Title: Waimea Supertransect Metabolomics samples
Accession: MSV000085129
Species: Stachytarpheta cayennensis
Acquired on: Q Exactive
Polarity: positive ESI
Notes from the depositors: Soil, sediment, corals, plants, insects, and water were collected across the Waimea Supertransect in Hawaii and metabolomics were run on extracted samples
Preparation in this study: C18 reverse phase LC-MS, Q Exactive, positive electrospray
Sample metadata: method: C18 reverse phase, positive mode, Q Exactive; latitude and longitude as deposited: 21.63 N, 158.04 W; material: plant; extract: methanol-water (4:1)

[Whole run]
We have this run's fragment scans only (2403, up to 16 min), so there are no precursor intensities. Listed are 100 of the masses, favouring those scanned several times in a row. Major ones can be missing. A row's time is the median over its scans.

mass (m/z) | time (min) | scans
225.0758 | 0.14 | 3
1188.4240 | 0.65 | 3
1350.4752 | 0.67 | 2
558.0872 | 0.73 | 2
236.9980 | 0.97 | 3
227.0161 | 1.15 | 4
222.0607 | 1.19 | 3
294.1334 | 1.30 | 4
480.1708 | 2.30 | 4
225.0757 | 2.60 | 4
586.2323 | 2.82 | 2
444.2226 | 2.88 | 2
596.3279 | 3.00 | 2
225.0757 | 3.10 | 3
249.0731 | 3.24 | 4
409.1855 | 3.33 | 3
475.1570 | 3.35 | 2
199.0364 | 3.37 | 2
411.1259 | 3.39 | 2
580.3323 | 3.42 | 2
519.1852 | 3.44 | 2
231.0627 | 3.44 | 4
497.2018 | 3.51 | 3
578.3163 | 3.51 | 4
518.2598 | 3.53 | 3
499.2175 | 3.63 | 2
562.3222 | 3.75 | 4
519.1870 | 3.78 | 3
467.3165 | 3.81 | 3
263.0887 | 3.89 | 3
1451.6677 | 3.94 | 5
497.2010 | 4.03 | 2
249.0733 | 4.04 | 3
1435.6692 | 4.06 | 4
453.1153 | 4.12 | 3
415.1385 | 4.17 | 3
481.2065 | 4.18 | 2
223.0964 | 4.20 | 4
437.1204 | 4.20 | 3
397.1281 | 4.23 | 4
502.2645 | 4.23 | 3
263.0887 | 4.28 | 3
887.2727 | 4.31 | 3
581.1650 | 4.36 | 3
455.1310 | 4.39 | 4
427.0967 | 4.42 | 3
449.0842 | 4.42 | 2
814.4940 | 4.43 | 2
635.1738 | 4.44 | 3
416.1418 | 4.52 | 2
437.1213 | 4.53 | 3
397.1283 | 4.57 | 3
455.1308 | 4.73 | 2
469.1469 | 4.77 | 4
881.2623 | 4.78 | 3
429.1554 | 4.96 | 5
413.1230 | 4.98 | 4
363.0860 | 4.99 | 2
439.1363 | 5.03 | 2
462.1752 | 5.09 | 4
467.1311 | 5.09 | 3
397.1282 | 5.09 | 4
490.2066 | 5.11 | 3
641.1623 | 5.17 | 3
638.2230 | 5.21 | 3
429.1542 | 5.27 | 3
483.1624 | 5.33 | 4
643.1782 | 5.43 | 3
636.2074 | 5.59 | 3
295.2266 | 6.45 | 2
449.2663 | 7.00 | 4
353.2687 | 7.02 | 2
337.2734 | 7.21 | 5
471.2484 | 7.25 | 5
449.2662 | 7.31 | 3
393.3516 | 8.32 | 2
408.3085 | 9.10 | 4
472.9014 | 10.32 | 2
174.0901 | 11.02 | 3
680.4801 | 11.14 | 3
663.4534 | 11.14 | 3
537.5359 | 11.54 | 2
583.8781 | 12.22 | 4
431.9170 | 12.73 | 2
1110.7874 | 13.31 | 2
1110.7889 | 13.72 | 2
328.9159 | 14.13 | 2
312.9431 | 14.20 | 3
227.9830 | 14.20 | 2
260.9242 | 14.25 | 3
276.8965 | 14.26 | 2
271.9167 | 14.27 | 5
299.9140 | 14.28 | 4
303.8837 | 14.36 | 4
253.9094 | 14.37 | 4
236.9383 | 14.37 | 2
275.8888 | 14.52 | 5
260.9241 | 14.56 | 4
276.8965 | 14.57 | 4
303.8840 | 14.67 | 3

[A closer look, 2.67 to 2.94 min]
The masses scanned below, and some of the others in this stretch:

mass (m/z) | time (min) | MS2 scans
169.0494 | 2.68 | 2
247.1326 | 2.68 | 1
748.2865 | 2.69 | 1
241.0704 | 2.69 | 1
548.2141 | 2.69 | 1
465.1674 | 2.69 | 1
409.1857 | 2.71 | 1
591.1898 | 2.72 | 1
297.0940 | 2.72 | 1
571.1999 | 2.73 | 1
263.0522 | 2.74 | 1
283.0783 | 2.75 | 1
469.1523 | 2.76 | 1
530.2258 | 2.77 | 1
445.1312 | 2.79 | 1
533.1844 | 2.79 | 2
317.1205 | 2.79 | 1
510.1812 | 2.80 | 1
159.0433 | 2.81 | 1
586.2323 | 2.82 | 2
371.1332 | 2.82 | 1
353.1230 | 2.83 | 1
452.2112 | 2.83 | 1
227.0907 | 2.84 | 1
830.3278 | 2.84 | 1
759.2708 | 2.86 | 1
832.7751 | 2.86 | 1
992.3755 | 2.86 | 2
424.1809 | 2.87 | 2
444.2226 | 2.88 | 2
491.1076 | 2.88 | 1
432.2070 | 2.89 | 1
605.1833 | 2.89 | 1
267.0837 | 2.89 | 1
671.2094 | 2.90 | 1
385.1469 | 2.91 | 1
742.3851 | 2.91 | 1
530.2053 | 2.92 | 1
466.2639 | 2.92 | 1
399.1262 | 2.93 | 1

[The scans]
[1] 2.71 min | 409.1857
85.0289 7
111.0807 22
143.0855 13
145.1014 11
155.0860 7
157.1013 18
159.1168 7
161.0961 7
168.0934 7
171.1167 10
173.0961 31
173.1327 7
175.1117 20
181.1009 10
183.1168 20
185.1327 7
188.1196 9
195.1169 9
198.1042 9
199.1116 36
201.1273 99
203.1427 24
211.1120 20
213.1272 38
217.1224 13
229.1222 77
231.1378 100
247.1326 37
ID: Ion formula C21H29O8+; adduct and structure open. Estimated probability 0.98.
Candidates, with the chance of each:
- CC1=C(COC2OC(CO)C(O)C(O)C2O)C2=C(C)C3(CC3)C(C)(O)C(=O)C2=C1 as [M+H]+ (in silico): 0.07
- Cc1c(CCOC2OC(CO)C(O)C(O)C2O)c(CO)cc2c1C(=O)C(C)(C)C2O as [M+H-H2O]+: 0.05
- CC1=C(COC2COC(O)(CO)C(O)C2O)C2=C(C)C3(CC3)C(C)(O)C(=O)C2=C1 as [M+H]+: 0.03
- something else: 0.85

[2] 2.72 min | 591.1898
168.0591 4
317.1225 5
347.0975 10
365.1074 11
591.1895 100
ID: Ion formula probably C23H36NaO16+. Estimated probability 0.68.

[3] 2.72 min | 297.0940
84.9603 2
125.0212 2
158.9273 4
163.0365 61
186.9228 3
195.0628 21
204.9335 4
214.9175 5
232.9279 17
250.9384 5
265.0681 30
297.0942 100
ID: Assigned product ions: 265.0681 C11H14NaO6+, 195.0628 C8H12NaO4+, 163.0365 C7H8NaO3+. Likely formula C12H18O7 ([M+Na]+, ion C12H18NaO7+). Estimated probability 0.99.

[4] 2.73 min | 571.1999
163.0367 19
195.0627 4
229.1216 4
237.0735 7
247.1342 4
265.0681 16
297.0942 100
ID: Elutes with scan 3, and together they fit one molecule, C12H18O7, as [M+Na]+ there and [2M+Na]+ here. The ion is then C24H36NaO14+.

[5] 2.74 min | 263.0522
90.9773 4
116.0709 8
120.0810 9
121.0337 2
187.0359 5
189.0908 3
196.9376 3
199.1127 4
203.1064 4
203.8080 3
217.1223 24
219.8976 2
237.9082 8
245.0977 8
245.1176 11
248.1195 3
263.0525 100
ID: Likely inorganic or metal-containing ion. This scan alone may not settle the call. Estimated probability 0.78.

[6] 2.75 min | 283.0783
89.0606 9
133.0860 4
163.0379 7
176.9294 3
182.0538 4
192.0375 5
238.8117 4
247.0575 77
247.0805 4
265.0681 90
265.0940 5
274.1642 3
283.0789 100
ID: Assigned product ions: 265.0681 C11H14NaO6+, 133.0860 C6H13O3+, 89.0606 C4H9O2+. Likely formula C11H16O7 ([M+Na]+, ion C11H16NaO7+). Estimated probability 0.98. Class: Prenol lipids.

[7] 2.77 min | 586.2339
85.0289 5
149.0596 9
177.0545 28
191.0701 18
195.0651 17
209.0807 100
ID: Likely formula C23H36O16 ([M+NH4]+, ion C23H40NO16+). Estimated probability 0.99. Class: Prenol lipids.
Candidates for C23H36O16 [M+NH4]+, with the chance of each:
- COC(=O)C1=COC(OC2OC(COC3OC(CO)C(O)C(O)C3O)C(O)C(O)C2O)C2C(C)(O)CCC12O: 0.12
- COC(=O)C1=COC(OC2OC(COC3OC(CO)C(O)C(O)C3O)C(O)C(O)C2O)C2C(C)C(O)CC12O: 0.06
- something else: 0.82

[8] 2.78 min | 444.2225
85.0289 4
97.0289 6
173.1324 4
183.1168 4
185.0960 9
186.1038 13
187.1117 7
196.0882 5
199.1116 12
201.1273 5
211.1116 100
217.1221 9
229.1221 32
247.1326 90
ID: Fragment formulas: 247.1326 C15H19O3+, 229.1221 C15H17O2+, 211.1116 C15H15O+. Likely formula C21H30O9 ([M+NH4]+, ion C21H34NO9+). Estimated probability 0.99.

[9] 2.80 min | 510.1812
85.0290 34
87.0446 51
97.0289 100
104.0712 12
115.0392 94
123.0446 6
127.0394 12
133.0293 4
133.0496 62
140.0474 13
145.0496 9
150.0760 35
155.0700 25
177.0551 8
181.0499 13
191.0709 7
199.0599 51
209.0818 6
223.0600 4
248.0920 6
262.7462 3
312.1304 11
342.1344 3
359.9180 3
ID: Ion formula C20H32NO14+; adduct and structure open. Estimated probability 1.00. Class: Tannins.

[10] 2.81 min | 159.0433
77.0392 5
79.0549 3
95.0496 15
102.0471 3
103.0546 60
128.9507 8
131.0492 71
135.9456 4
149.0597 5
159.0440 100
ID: Ion formula C10H7O2+; adduct and structure open. Estimated probability 1.00.

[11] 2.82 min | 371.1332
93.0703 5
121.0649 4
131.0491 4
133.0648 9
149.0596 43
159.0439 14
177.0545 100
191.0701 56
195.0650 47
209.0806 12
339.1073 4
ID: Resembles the [M+H]+ spectrum of Dehydrologanin (COC(=O)C1=COC(OC2OC(CO)C(O)C(O)C2O)C2C(C)C(=O)CC12, m/z 389.1442); the precursor differs by -H2O. Ion formula C17H23O9+. The scaffold is a hypothesis.

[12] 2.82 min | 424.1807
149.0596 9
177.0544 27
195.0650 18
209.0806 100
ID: Fragments: 209.0806 C11H13O4+, 195.0650 C10H11O4+, 177.0544 C10H9O3+, 149.0596 C9H9O2+. Likely formula C17H26O11 ([M+NH4]+, ion C17H30NO11+). Estimated probability 0.99. Class: Prenol lipids.
Candidates for C17H26O11 [M+NH4]+, with the chance of each:
- Ipolamiide, COC(=O)C1=COC(OC2OC(CO)C(O)C(O)C2O)C2C(C)(O)CCC12O: 0.29
- 5,9-epi-penstemoside, COC(=O)C1=COC(OC2OC(CO)C(O)C(O)C2O)C2C(C)CC(O)C12O: 0.06
- Shanzhiside methyl ester, COC(=O)C1=COC(OC2OC(CO)C(O)C(O)C2O)C2C1C(O)CC2(C)O: 0.06
- something else: 0.59

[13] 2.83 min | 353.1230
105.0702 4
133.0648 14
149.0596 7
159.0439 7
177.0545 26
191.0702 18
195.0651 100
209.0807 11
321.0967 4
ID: Ion formula C17H21O8+; adduct and structure open. Estimated probability 0.93.

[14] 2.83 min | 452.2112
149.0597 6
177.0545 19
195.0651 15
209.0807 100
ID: Assigned product ions: 209.0807 C11H13O4+, 177.0545 C10H9O3+. [M+NH4]+ of C19H30O11; a weak lead is 7-O-Ethylmorroniside, CCOC1CC2C(C(=O)OC)=COC(OC3OC(CO)C(O)C(O)C3O)C2C(C)O1 or something close to it. Estimated probability 0.51. Class: Prenol lipids.
Candidates for C19H30O11 [M+NH4]+, with the chance of each:
- 7-O-Ethylmorroniside, CCOC1CC2C(C(=O)OC)=COC(OC3OC(CO)C(O)C(O)C3O)C2C(C)O1: 0.36
- Secologanin dimethyl acetal, C=CC1C(OC2OC(CO)C(O)C(O)C2O)OC=C(C(=O)OC)C1CC(OC)OC: 0.04
- CCOC1CC(C)(O)C2C(OC3OC(CO)C(O)C(O)C3O)OC=C(C(=O)OC)C12 (in silico): 0.04
- CCOC1(C)CC(O)C2C(C(=O)OC)=COC(OC3OC(CO)C(O)C(O)C3O)C21 (in silico): 0.03
- something else: 0.53

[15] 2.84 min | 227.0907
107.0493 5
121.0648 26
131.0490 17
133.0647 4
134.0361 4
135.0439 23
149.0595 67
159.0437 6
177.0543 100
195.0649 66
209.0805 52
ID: Likely formula C11H14O5 ([M+H]+, ion C11H15O5+). Estimated probability 0.99. Class: Prenol lipids.

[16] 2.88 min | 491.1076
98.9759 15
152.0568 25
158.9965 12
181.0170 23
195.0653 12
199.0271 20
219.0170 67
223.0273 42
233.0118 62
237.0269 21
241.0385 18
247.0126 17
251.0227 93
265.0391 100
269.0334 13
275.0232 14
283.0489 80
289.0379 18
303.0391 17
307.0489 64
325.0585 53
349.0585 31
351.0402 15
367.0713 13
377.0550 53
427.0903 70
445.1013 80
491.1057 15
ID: Likely metal adduct ion. Estimated probability 0.52.

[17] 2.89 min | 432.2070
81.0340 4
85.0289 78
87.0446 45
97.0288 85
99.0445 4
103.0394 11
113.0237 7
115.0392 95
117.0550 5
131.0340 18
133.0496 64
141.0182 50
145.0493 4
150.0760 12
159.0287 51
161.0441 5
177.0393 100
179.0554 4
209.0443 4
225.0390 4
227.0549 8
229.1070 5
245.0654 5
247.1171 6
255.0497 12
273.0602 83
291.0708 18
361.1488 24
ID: Likely formula C16H30O12 ([M+NH4]+, ion C16H34NO12+). Estimated probability 0.74.

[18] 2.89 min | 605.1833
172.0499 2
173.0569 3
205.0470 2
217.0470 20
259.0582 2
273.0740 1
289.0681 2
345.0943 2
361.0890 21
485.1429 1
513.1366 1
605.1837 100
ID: Likely formula C27H34O14 ([M+Na]+, ion C27H34NaO14+). Estimated probability 0.72.

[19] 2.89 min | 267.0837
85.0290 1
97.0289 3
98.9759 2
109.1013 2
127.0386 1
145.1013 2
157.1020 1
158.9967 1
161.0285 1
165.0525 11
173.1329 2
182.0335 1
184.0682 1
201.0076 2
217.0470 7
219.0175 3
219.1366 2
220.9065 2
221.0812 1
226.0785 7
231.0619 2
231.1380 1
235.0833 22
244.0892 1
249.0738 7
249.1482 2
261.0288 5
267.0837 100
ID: Mass differences fit H2O to 249.0738, 2 H2O to 231.0619. Likely formula C11H16O6 ([M+Na]+, ion C11H16NaO6+).

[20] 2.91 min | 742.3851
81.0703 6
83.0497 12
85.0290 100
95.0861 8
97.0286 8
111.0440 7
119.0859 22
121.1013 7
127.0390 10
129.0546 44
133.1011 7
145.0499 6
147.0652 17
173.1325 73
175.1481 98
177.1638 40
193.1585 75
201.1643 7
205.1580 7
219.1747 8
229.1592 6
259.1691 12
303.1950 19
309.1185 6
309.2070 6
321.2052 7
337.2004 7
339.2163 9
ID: Likely formula C33H56O17 ([M+NH4]+, ion C33H60NO17+). Estimated probability 0.94.

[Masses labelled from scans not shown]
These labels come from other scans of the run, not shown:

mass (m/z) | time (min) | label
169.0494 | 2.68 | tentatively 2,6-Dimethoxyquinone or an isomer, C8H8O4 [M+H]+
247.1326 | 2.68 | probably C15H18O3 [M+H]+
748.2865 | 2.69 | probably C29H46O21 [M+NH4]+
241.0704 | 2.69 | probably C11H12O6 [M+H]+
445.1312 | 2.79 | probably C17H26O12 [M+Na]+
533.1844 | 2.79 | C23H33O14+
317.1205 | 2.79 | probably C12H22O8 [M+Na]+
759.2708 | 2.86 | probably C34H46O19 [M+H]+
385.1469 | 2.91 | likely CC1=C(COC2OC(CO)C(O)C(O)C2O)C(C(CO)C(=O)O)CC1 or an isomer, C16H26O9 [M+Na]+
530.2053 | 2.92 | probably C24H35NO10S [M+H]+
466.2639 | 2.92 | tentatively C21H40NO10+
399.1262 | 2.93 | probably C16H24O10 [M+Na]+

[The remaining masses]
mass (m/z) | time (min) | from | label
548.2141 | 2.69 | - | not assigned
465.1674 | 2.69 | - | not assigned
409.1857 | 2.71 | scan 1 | C21H29O8+
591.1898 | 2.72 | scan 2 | tentatively C23H36NaO16+
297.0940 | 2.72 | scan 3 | probably C12H18O7 [M+Na]+
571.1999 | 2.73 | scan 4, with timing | probably [2M+Na]+ of the molecule that gives 297.0940 (C12H18O7)
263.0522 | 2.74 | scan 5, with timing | probably [M+Na]+ of the molecule that gives 241.0704 (C11H12O6)
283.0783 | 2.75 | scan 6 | probably C11H16O7 [M+Na]+
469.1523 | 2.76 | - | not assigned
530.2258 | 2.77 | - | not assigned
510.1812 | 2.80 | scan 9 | C20H32NO14+
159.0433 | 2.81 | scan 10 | C10H7O2+
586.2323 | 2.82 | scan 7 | probably C23H36O16 [M+NH4]+
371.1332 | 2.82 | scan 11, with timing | probably [M+H-2H2O]+ of the molecule that gives 424.1809 (C17H26O11)
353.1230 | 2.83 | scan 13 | C17H21O8+
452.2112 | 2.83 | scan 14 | tentatively 7-O-Ethylmorroniside or an isomer, C19H30O11 [M+NH4]+
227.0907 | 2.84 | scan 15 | probably C11H14O5 [M+H]+
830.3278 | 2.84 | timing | probably [2M+NH4]+ of the molecule that gives 424.1809 (C17H26O11)
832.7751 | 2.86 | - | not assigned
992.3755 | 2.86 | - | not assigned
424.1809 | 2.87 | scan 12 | probably C17H26O11 [M+NH4]+
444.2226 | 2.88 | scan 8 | probably C21H30O9 [M+NH4]+
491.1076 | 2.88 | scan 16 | probably a metal adduct ion
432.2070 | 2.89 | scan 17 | probably C16H30O12 [M+NH4]+
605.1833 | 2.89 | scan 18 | probably C27H34O14 [M+Na]+
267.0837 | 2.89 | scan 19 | probably C11H16O6 [M+Na]+
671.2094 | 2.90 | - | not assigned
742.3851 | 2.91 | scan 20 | probably C33H56O17 [M+NH4]+

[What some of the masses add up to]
- At 2.69 min, 2 masses probably come from one molecule, C11H12O6: 241.0704 [M+H]+ and 263.0522 [M+Na]+.
- At 2.72 min, 2 masses probably come from one molecule, C12H18O7: 297.0940 [M+Na]+ and 571.1999 [2M+Na]+.
- At 2.87 min, 3 masses probably come from one molecule, C17H26O11: 424.1809 [M+NH4]+, 371.1332 [M+H-2H2O]+ and 830.3278 [2M+NH4]+.